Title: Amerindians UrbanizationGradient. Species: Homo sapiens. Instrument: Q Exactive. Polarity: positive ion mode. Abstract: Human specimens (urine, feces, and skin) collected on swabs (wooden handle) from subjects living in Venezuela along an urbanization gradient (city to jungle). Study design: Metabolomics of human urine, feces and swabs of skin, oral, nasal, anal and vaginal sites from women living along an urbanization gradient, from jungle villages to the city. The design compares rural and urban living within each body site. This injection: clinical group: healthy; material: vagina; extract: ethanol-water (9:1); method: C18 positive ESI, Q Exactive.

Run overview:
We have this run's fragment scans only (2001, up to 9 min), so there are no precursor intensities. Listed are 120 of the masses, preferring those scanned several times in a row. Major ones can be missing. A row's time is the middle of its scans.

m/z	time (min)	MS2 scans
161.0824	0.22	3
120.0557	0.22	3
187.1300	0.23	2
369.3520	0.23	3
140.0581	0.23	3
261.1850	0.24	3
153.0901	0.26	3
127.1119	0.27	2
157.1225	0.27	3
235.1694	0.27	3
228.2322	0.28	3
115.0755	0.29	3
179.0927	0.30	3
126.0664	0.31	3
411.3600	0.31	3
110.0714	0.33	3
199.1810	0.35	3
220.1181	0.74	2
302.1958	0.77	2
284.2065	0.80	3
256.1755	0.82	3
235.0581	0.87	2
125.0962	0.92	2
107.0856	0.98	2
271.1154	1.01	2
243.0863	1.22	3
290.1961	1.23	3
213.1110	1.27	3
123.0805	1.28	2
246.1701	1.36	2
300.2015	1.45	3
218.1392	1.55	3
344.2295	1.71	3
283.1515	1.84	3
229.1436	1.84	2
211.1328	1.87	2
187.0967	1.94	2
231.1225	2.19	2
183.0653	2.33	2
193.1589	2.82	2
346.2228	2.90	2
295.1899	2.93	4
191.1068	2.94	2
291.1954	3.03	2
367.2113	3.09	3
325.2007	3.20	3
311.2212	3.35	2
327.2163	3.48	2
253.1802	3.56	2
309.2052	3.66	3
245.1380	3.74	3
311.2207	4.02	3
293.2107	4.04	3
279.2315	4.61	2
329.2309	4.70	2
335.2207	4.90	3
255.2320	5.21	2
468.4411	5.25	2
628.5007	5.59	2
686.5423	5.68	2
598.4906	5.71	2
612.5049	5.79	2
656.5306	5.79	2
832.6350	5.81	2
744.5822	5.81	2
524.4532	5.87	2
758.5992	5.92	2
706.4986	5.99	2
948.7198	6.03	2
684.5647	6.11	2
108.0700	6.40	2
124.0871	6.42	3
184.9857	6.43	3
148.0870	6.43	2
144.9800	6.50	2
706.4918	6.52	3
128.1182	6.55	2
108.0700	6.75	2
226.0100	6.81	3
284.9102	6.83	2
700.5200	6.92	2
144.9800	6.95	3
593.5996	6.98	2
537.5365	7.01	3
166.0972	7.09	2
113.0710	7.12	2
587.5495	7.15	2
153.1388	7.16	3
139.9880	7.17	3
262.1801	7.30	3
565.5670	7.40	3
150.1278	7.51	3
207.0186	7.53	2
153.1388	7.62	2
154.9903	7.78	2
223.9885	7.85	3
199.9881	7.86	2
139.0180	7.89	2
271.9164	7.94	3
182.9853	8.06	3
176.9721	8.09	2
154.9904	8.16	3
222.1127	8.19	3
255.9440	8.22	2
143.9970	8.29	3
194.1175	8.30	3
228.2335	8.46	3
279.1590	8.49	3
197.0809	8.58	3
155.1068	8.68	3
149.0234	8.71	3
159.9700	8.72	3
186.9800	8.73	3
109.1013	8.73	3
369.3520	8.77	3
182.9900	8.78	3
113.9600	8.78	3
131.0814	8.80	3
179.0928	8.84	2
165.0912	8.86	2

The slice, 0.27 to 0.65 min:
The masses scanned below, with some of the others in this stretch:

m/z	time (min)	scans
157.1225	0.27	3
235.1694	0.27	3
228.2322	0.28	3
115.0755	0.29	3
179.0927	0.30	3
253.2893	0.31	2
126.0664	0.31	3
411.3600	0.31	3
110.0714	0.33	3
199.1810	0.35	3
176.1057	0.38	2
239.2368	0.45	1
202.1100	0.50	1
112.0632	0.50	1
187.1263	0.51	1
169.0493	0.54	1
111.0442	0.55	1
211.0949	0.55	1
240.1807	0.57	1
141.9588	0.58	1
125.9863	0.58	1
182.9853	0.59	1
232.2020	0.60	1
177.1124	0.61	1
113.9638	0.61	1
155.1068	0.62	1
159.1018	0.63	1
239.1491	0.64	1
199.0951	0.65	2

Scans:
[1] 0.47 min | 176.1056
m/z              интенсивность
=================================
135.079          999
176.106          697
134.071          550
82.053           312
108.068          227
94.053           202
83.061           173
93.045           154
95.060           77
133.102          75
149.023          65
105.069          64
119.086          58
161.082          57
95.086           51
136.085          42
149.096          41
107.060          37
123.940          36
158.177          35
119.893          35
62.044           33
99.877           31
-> Fragments with one fitting formula: 161.082 C8H9N4+, 134.071 C7H8N3+, 133.102 C10H13+, 119.086 C9H11+, 105.069 C8H9+.

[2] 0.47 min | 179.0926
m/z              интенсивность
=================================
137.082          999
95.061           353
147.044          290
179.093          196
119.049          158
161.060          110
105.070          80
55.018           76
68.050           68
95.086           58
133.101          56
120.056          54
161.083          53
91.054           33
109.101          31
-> C8H11N4O+; most likely C8H10N4O as [M+H]+. No structure assigned. This scan alone may not settle the call.

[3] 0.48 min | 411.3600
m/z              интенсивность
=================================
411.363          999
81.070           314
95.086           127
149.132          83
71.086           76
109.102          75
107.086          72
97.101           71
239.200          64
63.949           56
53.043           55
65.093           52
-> Candidate ion formulas, none certain: C24H47N2O3+ 0.42. Fragments with one fitting formula: 149.132 C11H17+, 109.102 C8H13+, 95.086 C7H11+, 81.070 C6H9+, 71.086 C5H11+.

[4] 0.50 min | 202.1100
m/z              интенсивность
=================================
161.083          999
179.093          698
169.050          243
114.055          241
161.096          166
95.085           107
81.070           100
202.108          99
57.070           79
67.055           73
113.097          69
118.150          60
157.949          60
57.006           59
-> The ion is C10H12N5+.

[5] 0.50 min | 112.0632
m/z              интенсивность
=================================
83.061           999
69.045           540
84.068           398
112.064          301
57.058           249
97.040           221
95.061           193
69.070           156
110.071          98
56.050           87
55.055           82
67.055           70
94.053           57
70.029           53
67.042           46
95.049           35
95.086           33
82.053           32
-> Mass differences fit CO to 84.068. Fragments with one fitting formula: 97.040 C4H5N2O+, 95.061 C5H7N2+, 83.061 C4H7N2+, 69.045 C3H5N2+, 56.050 C3H6N+.

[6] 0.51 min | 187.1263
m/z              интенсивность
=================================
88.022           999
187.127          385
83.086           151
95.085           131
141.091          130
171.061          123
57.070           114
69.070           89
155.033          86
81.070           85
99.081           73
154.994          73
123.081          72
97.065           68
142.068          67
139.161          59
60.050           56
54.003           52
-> Tentatively 3-cyclohexyl-1,1-dimethylthiourea, CN(C)C(=S)NC1CCCCC1 (C9H18N2S, [M+H]+).
Chance of each structure for C9H18N2S [M+H]+: 3-cyclohexyl-1,1-dimethylthiourea, CN(C)C(=S)NC1CCCCC1: 61%; none of these: 39%

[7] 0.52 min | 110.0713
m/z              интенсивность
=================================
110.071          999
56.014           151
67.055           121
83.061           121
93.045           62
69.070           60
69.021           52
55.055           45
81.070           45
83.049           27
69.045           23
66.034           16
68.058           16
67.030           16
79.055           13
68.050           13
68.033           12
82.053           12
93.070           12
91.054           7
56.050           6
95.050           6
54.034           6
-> C5H8N3+; most likely C5H7N3 as [M+H]+. No structure assigned.

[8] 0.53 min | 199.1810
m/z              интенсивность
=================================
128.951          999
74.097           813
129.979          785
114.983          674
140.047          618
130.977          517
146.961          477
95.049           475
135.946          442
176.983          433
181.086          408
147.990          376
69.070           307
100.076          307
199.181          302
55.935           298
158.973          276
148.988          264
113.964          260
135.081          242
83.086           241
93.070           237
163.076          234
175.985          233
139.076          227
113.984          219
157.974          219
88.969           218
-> Best ion formula, uncertain: C11H23N2O+. This scan alone may not settle the call. Some main peaks are unassigned, so the spectrum may be mixed.

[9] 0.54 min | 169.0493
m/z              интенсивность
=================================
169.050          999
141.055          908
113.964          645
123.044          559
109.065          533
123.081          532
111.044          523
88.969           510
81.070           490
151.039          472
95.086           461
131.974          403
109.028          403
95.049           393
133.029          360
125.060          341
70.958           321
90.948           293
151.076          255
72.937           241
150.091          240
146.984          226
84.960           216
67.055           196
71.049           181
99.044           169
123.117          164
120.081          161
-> Mass differences fit H2O to 151.039, CO to 141.055, CH2O2 to 123.044, C2H4O2 to 109.028. Fragments with one fitting formula: 141.055 C7H9O3+, 123.044 C7H7O2+, 111.044 C6H7O2+, 109.065 C7H9O+, 81.070 C6H9+.

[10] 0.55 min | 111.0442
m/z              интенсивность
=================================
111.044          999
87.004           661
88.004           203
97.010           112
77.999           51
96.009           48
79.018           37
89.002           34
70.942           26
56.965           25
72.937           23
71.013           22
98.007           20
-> The ion is C6H7O2+. This scan alone may not settle the call.

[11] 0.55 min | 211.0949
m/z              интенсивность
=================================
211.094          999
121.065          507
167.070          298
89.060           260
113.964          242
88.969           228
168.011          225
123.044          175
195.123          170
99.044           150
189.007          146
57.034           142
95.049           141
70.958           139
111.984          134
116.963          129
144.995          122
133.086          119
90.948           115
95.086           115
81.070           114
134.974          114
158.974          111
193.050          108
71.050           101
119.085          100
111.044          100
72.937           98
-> Best ion formula, uncertain: C9H16NaO4+. This spectrum alone may not be enough to confirm it.

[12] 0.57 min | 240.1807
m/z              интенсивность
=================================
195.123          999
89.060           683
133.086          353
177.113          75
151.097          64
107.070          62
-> Likely 3,6,9,12-Tetraoxatetradecan-1-ol, CCOCCOCCOCCOCCO (C10H22O5, [M+NH4]+). Class: Organooxygen compounds.
Chance of each structure for C10H22O5 [M+NH4]+: 3,6,9,12-Tetraoxatetradecan-1-ol, CCOCCOCCOCCOCCO: 73%; none of these: 27%

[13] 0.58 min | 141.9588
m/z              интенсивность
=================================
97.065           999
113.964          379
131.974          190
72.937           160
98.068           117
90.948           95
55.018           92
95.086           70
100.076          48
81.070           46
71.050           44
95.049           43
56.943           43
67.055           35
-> Probably not a sample metabolite as such: iron adduct ion, FeC3H4NO2+.

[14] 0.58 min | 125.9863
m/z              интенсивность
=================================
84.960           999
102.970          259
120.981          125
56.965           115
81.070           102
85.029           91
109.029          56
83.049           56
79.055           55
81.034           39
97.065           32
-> Probably not a sample metabolite as such: calcium adduct ion, CaC3H4NO2+.

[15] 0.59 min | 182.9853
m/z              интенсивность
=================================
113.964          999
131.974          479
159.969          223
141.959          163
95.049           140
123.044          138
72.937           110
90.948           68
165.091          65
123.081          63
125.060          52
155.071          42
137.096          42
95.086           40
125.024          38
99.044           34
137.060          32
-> Probably not a sample metabolite as such: iron adduct ion, FeC5H7N2O2+.

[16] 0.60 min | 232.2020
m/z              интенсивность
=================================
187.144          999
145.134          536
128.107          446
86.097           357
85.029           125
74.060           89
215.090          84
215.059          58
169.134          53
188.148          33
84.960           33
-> C11H26N3O2+; most likely C11H22N2O2 as [M+NH4]+. No structure assigned. Class: Carboxylic acids and derivatives.

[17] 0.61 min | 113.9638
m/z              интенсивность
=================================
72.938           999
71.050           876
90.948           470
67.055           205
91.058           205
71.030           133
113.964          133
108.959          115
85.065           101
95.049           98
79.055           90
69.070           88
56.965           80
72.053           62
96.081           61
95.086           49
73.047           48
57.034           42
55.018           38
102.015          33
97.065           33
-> No confident match or formula.

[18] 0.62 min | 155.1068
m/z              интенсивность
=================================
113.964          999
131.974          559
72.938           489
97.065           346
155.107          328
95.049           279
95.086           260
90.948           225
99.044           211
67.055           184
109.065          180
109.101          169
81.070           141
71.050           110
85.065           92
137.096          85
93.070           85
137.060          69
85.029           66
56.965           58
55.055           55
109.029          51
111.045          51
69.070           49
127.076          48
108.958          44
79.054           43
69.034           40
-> C9H15O2+; most likely C9H14O2 as [M+H]+. No structure assigned. Some main peaks are unassigned, so the spectrum may be mixed.

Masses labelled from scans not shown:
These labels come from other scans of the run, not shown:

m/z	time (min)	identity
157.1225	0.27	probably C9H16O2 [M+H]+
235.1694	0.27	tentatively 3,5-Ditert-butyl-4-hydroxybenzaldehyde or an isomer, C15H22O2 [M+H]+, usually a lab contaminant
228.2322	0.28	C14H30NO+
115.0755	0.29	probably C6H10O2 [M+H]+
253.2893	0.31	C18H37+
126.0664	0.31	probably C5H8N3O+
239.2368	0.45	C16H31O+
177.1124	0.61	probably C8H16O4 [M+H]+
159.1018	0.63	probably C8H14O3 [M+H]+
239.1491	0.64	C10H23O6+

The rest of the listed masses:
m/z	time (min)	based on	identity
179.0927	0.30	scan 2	probably C8H10N4O [M+H]+
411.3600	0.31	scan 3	no label
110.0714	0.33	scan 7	probably C5H7N3 [M+H]+
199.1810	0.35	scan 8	tentatively C11H23N2O+ (the spectrum may be mixed)
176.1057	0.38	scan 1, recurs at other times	no label (perhaps background, or a peak's tail)
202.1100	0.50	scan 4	probably C10H12N5+
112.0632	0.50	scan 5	no label
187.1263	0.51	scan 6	tentatively 3-cyclohexyl-1,1-dimethylthiourea, C9H18N2S [M+H]+
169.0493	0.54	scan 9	no label
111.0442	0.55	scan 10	probably C6H7O2+
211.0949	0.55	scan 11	tentatively C9H16NaO4+
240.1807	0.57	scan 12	likely 3,6,9,12-Tetraoxatetradecan-1-ol, C10H22O5 [M+NH4]+, usually a lab contaminant
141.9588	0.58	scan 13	probably an iron adduct ion
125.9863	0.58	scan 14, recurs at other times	probably a calcium adduct ion (perhaps background, or a peak's tail)
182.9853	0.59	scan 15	probably an iron adduct ion
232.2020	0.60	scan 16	probably C11H22N2O2 [M+NH4]+
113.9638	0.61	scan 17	no label
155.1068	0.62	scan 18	probably C9H14O2 [M+H]+ (the spectrum may be mixed)
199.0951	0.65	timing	probably [M+Na]+ of the molecule that gives 177.1124 (C8H16O4)

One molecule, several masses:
- At 0.61 min, 2 masses probably come from one molecule, C8H16O4: 177.1124 [M+H]+ and 199.0951 [M+Na]+.